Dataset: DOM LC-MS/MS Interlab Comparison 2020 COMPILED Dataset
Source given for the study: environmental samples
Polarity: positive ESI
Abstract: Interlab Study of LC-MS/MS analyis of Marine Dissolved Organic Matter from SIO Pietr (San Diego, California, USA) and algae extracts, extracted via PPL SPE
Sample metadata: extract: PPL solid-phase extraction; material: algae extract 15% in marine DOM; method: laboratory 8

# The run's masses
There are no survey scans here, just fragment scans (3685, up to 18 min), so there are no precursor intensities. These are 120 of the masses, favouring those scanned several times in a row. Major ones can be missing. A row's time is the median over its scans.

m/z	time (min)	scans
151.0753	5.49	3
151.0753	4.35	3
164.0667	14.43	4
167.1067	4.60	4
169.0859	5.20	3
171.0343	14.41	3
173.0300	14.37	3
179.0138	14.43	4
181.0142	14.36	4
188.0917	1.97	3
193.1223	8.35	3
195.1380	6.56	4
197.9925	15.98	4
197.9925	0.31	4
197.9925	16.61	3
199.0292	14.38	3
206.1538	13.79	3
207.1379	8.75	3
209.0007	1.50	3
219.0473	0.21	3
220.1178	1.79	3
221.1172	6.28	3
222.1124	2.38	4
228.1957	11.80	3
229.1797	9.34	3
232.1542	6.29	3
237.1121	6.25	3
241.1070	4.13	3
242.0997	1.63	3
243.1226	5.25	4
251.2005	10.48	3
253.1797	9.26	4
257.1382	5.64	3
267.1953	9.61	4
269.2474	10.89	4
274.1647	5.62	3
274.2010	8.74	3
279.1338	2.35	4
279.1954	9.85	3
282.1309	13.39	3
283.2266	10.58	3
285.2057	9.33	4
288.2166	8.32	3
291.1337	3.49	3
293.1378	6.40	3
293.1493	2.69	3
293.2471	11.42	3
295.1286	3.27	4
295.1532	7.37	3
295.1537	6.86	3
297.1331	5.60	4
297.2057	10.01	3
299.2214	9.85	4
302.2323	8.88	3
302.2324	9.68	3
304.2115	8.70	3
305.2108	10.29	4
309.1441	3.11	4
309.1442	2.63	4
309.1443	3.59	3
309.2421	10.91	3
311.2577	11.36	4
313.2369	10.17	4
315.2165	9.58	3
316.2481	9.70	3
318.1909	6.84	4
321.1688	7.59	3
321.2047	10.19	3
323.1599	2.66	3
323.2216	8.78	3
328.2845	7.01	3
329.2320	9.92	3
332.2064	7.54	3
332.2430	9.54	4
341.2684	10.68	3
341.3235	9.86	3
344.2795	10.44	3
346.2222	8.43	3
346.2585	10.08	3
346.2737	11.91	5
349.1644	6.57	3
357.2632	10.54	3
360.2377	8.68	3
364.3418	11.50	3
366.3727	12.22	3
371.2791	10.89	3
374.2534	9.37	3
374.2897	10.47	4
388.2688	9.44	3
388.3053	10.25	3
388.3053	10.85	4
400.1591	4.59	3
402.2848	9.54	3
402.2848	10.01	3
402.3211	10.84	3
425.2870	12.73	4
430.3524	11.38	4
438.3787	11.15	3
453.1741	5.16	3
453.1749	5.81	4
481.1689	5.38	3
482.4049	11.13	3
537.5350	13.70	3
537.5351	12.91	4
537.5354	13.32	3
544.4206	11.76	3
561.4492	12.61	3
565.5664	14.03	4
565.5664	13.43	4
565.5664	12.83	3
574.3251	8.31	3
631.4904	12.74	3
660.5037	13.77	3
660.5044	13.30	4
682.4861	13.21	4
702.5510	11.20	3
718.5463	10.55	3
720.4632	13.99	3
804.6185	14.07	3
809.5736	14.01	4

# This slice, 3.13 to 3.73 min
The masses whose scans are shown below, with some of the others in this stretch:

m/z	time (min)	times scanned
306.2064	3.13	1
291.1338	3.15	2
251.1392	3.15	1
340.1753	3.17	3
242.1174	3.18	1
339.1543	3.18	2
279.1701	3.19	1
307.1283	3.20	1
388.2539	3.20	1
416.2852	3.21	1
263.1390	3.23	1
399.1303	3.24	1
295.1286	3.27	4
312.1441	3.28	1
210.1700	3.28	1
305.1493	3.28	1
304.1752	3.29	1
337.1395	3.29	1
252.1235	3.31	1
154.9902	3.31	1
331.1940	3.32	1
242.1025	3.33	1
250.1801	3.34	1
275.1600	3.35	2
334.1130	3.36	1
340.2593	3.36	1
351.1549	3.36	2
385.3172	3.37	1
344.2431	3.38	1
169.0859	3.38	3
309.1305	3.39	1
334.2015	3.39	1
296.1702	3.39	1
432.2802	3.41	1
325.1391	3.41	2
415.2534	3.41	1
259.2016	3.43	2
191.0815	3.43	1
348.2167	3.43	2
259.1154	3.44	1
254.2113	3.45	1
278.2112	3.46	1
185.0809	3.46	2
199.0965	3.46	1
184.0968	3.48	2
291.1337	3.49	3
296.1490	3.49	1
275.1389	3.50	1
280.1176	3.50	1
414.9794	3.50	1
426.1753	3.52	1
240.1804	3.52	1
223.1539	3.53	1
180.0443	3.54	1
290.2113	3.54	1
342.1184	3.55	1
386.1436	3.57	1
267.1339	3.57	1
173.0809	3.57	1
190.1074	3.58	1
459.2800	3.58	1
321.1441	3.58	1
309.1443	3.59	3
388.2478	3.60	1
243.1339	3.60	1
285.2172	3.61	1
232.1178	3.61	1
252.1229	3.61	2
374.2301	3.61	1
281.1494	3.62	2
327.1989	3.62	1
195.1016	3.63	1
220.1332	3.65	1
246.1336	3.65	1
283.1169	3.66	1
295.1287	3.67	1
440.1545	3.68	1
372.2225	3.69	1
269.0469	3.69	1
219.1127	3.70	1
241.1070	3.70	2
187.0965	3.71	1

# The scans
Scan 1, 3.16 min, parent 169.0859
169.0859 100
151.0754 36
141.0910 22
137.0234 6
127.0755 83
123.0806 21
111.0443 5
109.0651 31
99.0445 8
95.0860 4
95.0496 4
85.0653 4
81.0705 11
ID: Composition C9H13O3+; not identified further.
Peak formulas, by exact mass: 169.0859 precursor; 151.0754 C9H11O2+; 141.0910 C8H13O2+; 127.0755 C7H11O2+; 123.0806 C8H11O+; 111.0443 C6H7O2+; 109.0651 C7H9O+; 99.0445 C5H7O2+; 95.0860 C7H11+; 95.0496 C6H7O+; 85.0653 C5H9O+; 81.0705 C6H9+

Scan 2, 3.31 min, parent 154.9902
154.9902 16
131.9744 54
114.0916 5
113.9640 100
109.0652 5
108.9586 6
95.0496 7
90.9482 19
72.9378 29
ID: Reads as inorganic or metal-containing ion.

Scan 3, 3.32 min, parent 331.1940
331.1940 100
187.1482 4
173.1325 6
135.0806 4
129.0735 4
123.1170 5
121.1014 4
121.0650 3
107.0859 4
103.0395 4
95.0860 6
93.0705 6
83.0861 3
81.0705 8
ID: Tentative formulas, best first: C17H31O4S+, score 0.89. If right, neutral C17H30O4S, [M+H]+. Under C17H31O4S+: assigned product ions: 187.1482 C14H19+, 173.1325 C13H17+, 135.0806 C9H11O+, 129.0735 C7H13S+, 123.1170 C9H15+, 121.1014 C9H13+, 121.0650 C8H9O+, 107.0859 C8H11+, 103.0395 C4H7O3+, 95.0860 C7H11+, 93.0705 C7H9+, 83.0861 C6H11+, 81.0705 C6H9+. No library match.

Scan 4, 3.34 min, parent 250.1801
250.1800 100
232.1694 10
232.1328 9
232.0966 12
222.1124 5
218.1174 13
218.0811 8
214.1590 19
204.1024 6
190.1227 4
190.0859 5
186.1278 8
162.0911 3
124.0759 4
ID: Likely formula C15H23NO2 ([M+H]+, ion C15H24NO2+).

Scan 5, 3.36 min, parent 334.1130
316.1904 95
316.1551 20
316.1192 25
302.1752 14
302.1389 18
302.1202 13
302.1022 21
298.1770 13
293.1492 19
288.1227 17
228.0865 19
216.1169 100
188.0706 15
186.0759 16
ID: Ion formula probably C13H20NO9+. A better scan would help confirm this.

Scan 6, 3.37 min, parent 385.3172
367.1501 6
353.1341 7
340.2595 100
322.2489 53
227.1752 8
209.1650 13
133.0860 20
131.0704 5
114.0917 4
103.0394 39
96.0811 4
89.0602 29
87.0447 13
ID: Neutral losses: C2H7N to 340.2595. By mass alone: 133.0860 C6H13O3+, 103.0394 C4H7O3+, 89.0602 C4H9O2+, 87.0447 C4H7O2+. Possible markers: 133.0860 (polyethylene glycol unit), 89.0602 (polyethylene glycol unit). Formula: undetermined. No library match.

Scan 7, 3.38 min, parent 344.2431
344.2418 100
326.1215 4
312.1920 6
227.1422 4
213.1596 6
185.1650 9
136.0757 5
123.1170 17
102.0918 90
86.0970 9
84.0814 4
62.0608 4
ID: Ion formula probably C18H34NO5+.
Peak formulas, by exact mass: 344.2418 precursor; 136.0757 C8H10NO+; 123.1170 C9H15+; 102.0918 C5H12NO+; 86.0970 C5H12N+; 84.0814 C5H10N+; 62.0608 C2H8NO+

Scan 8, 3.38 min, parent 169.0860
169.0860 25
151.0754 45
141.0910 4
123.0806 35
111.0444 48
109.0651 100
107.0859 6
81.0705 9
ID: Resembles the [M+H-H2O]+ spectrum of 3-hydroxy-4,6-nonadienoic acid (CCC=CC=CC(O)CC(=O)O, m/z 153.0910); the precursor differs by +O. 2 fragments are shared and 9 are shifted. Ion formula C9H13O3+. Treat the relationship as a lead only.
Peak formulas, by exact mass: 169.0860 precursor; 151.0754 C9H11O2+; 123.0806 C8H11O+; 111.0444 C6H7O2+; 109.0651 C7H9O+; 107.0859 C8H11+; 81.0705 C6H9+

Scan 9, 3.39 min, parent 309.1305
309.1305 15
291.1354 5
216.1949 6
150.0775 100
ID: Likely formula C12H16N6O4 ([M+H]+, ion C12H17N6O4+). Class: Purine nucleosides.
Peak formulas, by exact mass: 309.1305 precursor; 150.0775 C6H8N5+
Chance of each structure for C12H16N6O4 [M+H]+: CNC(=O)C1OC(n2cnc3c(NC)ncnc32)C(O)C1O (0.27); not listed (0.73)

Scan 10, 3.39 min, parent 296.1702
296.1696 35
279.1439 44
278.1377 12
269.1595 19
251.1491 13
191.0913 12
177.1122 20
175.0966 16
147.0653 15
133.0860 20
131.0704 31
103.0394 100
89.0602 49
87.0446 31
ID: Tentatively 1,4,7,10,13,16-hexaoxacyclooctadecan-2-one, O=C1COCCOCCOCCOCCOCCO1 (C12H22O7, [M+NH4]+).
Peak formulas, by exact mass: 296.1696 precursor; 279.1439 C12H23O7+; 269.1595 C11H25O7+; 251.1491 C11H23O6+; 191.0913 C8H15O5+; 177.1122 C8H17O4+; 175.0966 C8H15O4+; 147.0653 C6H11O4+; 133.0860 C6H13O3+; 131.0704 C6H11O3+; 103.0394 C4H7O3+; 89.0602 C4H9O2+; 87.0446 C4H7O2+
Chance of each structure for C12H22O7 [M+NH4]+: 1,4,7,10,13,16-hexaoxacyclooctadecan-2-one, O=C1COCCOCCOCCOCCOCCO1 (0.64); not listed (0.36)

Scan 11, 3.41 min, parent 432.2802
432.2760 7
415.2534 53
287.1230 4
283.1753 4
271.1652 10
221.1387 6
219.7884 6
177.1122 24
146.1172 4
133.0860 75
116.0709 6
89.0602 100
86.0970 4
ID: Likely Nonaethylene glycol, OCCOCCOCCOCCOCCOCCOCCOCCOCCO (C18H38O10, [M+NH4]+). Class: Organooxygen compounds.
Peak formulas, by exact mass: 432.2760 precursor; 415.2534 C18H39O10+; 283.1753 C12H27O7+ (*OCCOCCOCCOCCOCCOCCO); 221.1387 C10H21O5+ (*CCOCCOCCOCCOCCO); 177.1122 C8H17O4+ (*CCOCCOCCOCCO); 133.0860 C6H13O3+ (*CCOCCOCCO); 89.0602 C4H9O2+ (*CCOCCO)
Chance of each structure for C18H38O10 [M+NH4]+: Nonaethylene glycol, OCCOCCOCCOCCOCCOCCOCCOCCOCCO (0.86); not listed (0.14)

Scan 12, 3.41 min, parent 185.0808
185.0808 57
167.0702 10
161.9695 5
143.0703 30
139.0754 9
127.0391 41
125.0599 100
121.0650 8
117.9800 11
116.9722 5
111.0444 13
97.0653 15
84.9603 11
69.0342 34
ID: Likely formula C9H12O4 ([M+H]+, ion C9H13O4+).
Peak formulas, by exact mass: 185.0808 precursor; 167.0702 C9H11O3+; 143.0703 C7H11O3+; 139.0754 C8H11O2+; 127.0391 C6H7O3+; 125.0599 C7H9O2+; 121.0650 C8H9O+; 111.0444 C6H7O2+; 97.0653 C6H9O+; 69.0342 C4H5O+

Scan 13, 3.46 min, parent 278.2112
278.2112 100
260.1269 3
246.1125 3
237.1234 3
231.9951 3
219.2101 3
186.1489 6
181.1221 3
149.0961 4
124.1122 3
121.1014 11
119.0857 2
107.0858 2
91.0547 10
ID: Composition C17H28NO2+; not identified further.
Peak formulas, by exact mass: 278.2112 precursor; 186.1489 C10H20NO2+; 181.1221 C11H17O2+; 149.0961 C10H13O+; 124.1122 C8H14N+; 121.1014 C9H13+; 119.0857 C9H11+; 107.0858 C8H11+; 91.0547 C7H7+
Chance of each structure: C[N+](C)(CCCCCCCC(=O)O)Cc1ccccc1 as [M]+ (in silico) (0.12); 10-(benzylamino)decanoic acid, O=C(O)CCCCCCCCCNCc1ccccc1 as [M+H]+ (0.03); not listed (0.85)

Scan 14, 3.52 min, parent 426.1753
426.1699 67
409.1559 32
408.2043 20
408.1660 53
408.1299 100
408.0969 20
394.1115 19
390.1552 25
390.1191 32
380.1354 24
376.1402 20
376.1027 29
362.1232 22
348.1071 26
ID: Neutral losses: H2O to 408.1660, 2 H2O to 390.1552, C2H6O to 380.1354. Formula: undetermined. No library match.

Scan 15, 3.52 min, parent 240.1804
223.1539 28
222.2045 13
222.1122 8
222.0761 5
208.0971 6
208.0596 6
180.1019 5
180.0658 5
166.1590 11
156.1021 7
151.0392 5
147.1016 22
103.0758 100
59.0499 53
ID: Likely Tetraglyme, COCCOCCOCCOCCOC (C10H22O5, [M+NH4]+).
Peak formulas, by exact mass: 223.1539 C10H23O5+; 156.1021 C8H14NO2+; 147.1016 C7H15O3+ (*CCOCCOCCOC); 103.0758 C5H11O2+ (*CCOCCOC); 59.0499 C3H7O+
Chance of each structure for C10H22O5 [M+NH4]+: Tetraglyme, COCCOCCOCCOCCOC (0.89); not listed (0.11)

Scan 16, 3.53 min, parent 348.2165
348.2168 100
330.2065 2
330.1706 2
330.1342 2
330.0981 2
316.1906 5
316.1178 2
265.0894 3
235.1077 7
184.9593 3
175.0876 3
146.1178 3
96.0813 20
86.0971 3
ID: Composition C20H30NO4+; not identified further.
Peak formulas, by exact mass: 348.2168 precursor; 330.2065 C20H28NO3+; 316.1906 C19H26NO3+; 146.1178 C7H16NO2+; 96.0813 C6H10N+; 86.0971 C5H12N+

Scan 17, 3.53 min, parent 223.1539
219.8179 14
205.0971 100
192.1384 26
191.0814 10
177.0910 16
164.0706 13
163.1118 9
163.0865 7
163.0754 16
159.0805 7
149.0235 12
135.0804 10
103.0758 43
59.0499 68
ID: Comes out with scan 15, and together they fit one molecule, C10H22O5, as [M+NH4]+ there and [M+H]+ here. That would make the ion C10H23O5+.

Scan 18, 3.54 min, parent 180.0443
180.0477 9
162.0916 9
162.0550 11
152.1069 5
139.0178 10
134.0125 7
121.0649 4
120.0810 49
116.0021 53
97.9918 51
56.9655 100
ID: Reads as calcium adduct ion (CaC6H10N3O+).

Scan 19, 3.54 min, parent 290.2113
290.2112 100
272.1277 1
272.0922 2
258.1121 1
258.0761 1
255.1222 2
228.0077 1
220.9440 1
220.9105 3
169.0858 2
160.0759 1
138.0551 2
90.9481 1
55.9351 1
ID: Ion formula probably C18H28NO2+.

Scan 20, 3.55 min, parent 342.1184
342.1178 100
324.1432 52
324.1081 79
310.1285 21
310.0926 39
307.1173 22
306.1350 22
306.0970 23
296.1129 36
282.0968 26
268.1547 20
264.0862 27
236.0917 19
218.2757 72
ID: Composition C15H20NO8+; not identified further.
Peak formulas, by exact mass: 342.1178 precursor; 324.1081 C15H18NO7+; 310.0926 C14H16NO7+; 306.0970 C15H16NO6+; 296.1129 C14H18NO6+; 282.0968 C13H16NO6+; 236.0917 C12H14NO4+

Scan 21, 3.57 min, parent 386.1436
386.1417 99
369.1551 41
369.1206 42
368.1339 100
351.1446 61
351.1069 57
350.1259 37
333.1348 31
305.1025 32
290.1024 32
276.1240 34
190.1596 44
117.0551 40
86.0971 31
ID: Ion formula probably C17H24NO9+. A better scan would help confirm this.
Peak formulas, by exact mass: 386.1417 precursor; 368.1339 C17H22NO8+; 305.1025 C16H17O6+; 290.1024 C15H16NO5+; 276.1240 C15H18NO4+; 190.1596 C13H20N+; 117.0551 C5H9O3+

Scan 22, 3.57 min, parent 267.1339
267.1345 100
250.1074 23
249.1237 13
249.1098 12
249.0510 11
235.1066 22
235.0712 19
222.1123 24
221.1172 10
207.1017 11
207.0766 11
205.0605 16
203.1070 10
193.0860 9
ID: Ion formula probably C13H19N2O4+.
Peak formulas, by exact mass: 267.1345 precursor; 250.1074 C13H16NO4+; 249.1237 C13H17N2O3+; 222.1123 C12H16NO3+; 207.1017 C12H15O3+; 207.0766 C10H11N2O3+; 205.0605 C10H9N2O3+; 193.0860 C11H13O3+

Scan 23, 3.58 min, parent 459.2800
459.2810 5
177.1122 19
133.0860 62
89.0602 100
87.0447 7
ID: Composition C20H43O11+; not identified further.
Peak formulas, by exact mass: 459.2810 precursor; 177.1122 C8H17O4+; 133.0860 C6H13O3+; 89.0602 C4H9O2+; 87.0447 C4H7O2+

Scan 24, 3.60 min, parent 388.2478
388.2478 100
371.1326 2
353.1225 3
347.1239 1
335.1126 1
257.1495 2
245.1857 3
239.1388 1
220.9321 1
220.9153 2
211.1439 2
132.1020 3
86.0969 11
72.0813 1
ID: Ion formula probably C23H34NO4+.

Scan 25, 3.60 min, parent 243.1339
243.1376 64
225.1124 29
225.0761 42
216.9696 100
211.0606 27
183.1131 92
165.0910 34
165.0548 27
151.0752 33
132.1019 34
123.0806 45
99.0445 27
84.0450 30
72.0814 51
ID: Ion formula probably C13H21ClNO+. The selected precursor is its M+1 isotope peak.

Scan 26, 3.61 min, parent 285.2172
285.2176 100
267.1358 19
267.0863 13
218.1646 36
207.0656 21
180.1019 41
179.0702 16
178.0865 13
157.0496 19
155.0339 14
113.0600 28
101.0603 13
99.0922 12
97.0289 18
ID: By mass alone: 113.0600 C6H9O2+, 101.0603 C5H9O2+, 99.0922 C5H11N2+, 97.0289 C5H5O2+. Formula: undetermined. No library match.

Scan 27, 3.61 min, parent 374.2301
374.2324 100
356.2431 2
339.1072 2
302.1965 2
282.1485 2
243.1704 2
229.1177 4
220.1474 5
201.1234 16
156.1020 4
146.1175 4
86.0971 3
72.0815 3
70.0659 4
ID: By mass alone: 156.1020 C8H14NO2+, 146.1175 C7H16NO2+, 86.0971 C5H12N+. Possible markers: 86.0971 (leucine or isoleucine immonium). Formula: undetermined. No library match.

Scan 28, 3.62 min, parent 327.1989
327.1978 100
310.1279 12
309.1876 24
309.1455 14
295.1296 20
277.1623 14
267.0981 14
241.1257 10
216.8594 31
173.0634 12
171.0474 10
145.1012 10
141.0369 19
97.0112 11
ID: Composition C18H31O3S+; not identified further. A better scan would help confirm this.

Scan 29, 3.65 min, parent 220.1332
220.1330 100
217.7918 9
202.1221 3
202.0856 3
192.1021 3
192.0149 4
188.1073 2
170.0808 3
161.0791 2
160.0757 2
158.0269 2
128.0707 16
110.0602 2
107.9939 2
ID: Ion formula probably C13H18NO2+.
Peak formulas, by exact mass: 220.1330 precursor; 202.1221 C13H16NO+; 192.1021 C11H14NO2+; 188.1073 C12H14NO+; 160.0757 C10H10NO+; 128.0707 C6H10NO2+; 110.0602 C6H8NO+

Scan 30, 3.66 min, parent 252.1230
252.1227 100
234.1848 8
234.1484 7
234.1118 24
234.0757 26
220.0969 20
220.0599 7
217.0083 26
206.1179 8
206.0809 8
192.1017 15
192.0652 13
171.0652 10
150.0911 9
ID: Likely formula C13H17NO4 ([M+H]+, ion C13H18NO4+).
Peak formulas, by exact mass: 252.1227 precursor; 220.0969 C12H14NO3+; 206.1179 C12H16NO2+; 206.0809 C11H12NO3+; 192.1017 C11H14NO2+; 192.0652 C10H10NO3+; 171.0652 C8H11O4+; 150.0911 C9H12NO+

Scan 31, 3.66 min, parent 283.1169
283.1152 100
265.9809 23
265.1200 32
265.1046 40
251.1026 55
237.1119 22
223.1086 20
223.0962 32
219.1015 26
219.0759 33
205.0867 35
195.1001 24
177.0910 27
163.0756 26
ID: Neutral losses: CH2O2 to 237.1119, C2H4O2 to 223.0962, CH2O2 + H2O to 219.1015. Formula: undetermined. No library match.

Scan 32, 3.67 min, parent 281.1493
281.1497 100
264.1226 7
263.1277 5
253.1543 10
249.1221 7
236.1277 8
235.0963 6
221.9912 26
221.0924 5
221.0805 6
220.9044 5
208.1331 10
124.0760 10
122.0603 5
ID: Likely formula C14H20N2O4 ([M+H]+, ion C14H21N2O4+). A better scan would help confirm this.
Peak formulas, by exact mass: 281.1497 precursor; 253.1543 C13H21N2O3+; 236.1277 C13H18NO3+; 235.0963 C13H15O4+; 221.0924 C11H13N2O3+; 221.0805 C12H13O4+; 208.1331 C12H18NO2+; 124.0760 C7H10NO+; 122.0603 C7H8NO+

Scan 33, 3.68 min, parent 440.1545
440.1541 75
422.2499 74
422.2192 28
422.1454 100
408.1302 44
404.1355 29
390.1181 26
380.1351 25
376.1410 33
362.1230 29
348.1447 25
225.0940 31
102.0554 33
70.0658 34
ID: Ion formula probably C20H26NO10+.
Peak formulas, by exact mass: 440.1541 precursor; 422.1454 C20H24NO9+; 408.1302 C19H22NO9+; 404.1355 C20H22NO8+; 390.1181 C19H20NO8+; 380.1351 C18H22NO8+; 376.1410 C19H22NO7+; 348.1447 C18H22NO6+; 102.0554 C4H8NO2+; 70.0658 C4H8N+
Chance of each structure for C20H25NO10 [M+H]+: CC1C(=O)OC2C(O)C34C5OC(=O)C3(OC3OC(=O)C(O)C34C(C(C)(C)C)C5N)C12O (0.13); not listed (0.87)

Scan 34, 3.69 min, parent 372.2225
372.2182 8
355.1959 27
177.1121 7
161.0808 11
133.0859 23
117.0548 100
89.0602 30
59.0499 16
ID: Likely COC(=O)COCCOCCOCCOCCOCCOCCO (C15H30O9, [M+NH4]+).
Peak formulas, by exact mass: 355.1959 C15H31O9+; 177.1121 C8H17O4+ (*CCOCCOCCOCCO); 161.0808 C7H13O4+; 133.0859 C6H13O3+ (*CCOCCOCCO); 117.0548 C5H9O3+; 89.0602 C4H9O2+ (*CCOCCO); 59.0499 C3H7O+
Chance of each structure for C15H30O9 [M+NH4]+: COC(=O)COCCOCCOCCOCCOCCOCCO (0.73); O=C(O)CCOCCOCCOCCOCCOCCOCCO (0.05); not listed (0.22)

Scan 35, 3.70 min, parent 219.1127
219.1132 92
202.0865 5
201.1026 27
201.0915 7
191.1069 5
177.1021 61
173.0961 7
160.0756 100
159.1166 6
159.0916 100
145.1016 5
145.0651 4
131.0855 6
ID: Tentatively N-Acetylserotonin, CC(=O)NCCc1c[nH]c2ccc(O)cc12 or a related isomer (C12H14N2O2, [M+H]+).
Peak formulas, by exact mass: 219.1132 precursor; 202.0865 C12H12NO2+; 201.1026 C12H13N2O+; 177.1021 C10H13N2O+; 160.0756 C10H10NO+; 159.0916 C10H11N2+; 145.1016 C11H13+; 145.0651 C10H9O+; 131.0855 C10H11+
Chance of each structure for C12H14N2O2 [M+H]+: N-Acetylserotonin, CC(=O)NCCc1c[nH]c2ccc(O)cc12 (0.10); N-[2-(2-oxo-1,3-dihydroindol-3-yl)ethyl]acetamide, CC(=O)NCCC1C(=O)Nc2ccccc21 (0.09); 1-acetyl-1,2,3,3a,8,8ahexahydropyrrolo[2,3-b]indol-3a-ol, CC(=O)N1CCC2(O)c3ccccc3NC12 (0.04); not listed (0.77)

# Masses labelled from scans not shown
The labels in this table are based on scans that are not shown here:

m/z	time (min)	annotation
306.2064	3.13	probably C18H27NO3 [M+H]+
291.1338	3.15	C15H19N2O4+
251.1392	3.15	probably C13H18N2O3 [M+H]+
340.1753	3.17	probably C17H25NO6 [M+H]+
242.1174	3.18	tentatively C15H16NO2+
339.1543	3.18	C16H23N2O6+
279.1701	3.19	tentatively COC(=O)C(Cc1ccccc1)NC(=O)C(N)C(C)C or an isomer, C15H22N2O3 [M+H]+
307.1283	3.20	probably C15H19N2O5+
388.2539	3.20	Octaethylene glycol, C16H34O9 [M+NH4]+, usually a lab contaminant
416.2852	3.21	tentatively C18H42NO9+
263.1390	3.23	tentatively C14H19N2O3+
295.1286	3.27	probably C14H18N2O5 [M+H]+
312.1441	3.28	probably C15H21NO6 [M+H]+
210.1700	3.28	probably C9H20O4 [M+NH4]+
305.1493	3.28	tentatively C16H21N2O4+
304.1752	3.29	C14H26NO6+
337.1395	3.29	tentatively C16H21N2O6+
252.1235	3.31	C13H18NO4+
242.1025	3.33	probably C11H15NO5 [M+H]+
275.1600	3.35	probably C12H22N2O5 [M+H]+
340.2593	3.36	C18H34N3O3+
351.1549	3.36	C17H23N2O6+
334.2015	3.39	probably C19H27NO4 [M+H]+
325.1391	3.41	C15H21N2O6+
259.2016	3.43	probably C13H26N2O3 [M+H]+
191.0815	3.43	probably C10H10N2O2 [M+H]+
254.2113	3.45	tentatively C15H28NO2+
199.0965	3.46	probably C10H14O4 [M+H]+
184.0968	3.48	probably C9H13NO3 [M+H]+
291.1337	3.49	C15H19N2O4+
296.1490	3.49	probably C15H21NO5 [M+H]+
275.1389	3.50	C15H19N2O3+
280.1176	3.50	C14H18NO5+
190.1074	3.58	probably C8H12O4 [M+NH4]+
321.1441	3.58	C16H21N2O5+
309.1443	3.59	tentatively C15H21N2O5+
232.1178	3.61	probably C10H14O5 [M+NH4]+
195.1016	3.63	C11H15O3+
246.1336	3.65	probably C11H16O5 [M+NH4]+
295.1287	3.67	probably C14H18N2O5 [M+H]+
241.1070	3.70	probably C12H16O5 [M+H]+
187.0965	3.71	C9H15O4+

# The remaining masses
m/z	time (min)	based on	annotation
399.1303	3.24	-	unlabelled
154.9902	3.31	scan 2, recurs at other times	probably an inorganic or metal-containing ion (perhaps background, or a peak's tail)
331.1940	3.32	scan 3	unlabelled
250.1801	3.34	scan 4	probably C15H23NO2 [M+H]+
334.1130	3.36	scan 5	tentatively C13H20NO9+
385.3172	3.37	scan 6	unlabelled
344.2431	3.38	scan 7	tentatively C18H34NO5+
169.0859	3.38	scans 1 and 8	C9H13O3+
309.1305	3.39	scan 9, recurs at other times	probably C12H16N6O4 [M+H]+ (perhaps background, or a peak's tail)
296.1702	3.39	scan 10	tentatively 1,4,7,10,13,16-hexaoxacyclooctadecan-2-one, C12H22O7 [M+NH4]+, usually a lab contaminant
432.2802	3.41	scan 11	likely Nonaethylene glycol, C18H38O10 [M+NH4]+, usually a lab contaminant
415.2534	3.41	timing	probably [M+H]+ of the molecule that gives 432.2802 (likely Nonaethylene glycol), usually a lab contaminant
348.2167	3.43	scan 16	C20H30NO4+
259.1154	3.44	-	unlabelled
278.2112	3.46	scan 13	C17H28NO2+
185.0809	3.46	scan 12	probably C9H12O4 [M+H]+
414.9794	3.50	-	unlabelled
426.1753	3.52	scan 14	unlabelled
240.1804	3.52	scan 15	likely Tetraglyme, C10H22O5 [M+NH4]+, usually a lab contaminant
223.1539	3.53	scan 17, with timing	probably [M+H]+ of the molecule that gives 240.1804 (likely Tetraglyme), usually a lab contaminant
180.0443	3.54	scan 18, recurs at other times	probably a calcium adduct ion (perhaps background, or a peak's tail)
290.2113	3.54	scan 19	tentatively C18H28NO2+
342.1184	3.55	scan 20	C15H20NO8+
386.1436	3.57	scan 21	tentatively C17H24NO9+
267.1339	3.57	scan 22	tentatively C13H19N2O4+
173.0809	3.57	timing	probably [M+H]+ of the molecule that gives 190.1074 (C8H12O4)
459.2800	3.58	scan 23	C20H43O11+, in a PEG-type series, so probably a contaminant
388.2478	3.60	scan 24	tentatively C23H34NO4+
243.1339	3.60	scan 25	perhaps an isotope peak of C13H21ClNO+
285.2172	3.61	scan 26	unlabelled
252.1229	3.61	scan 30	probably C13H17NO4 [M+H]+
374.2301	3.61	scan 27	unlabelled
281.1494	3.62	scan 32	probably C14H20N2O4 [M+H]+
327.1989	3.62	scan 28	probably C18H31O3S+
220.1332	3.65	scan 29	tentatively C13H18NO2+
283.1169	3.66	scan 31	unlabelled
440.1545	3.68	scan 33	tentatively C20H26NO10+
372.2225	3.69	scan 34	likely COC(=O)COCCOCCOCCOCCOCCOCCO, C15H30O9 [M+NH4]+, usually a lab contaminant
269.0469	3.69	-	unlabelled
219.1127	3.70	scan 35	tentatively N-Acetylserotonin or an isomer, C12H14N2O2 [M+H]+

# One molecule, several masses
- At 3.41 min, 2 masses probably come from one molecule, likely Nonaethylene glycol (C18H38O10), usually a lab contaminant: 432.2802 [M+NH4]+ and 415.2534 [M+H]+.
- At 3.52 min, 2 masses probably come from one molecule, likely Tetraglyme (C10H22O5), usually a lab contaminant: 240.1804 [M+NH4]+ and 223.1539 [M+H]+.
- At 3.58 min, 2 masses probably come from one molecule, C8H12O4: 190.1074 [M+NH4]+ and 173.0809 [M+H]+.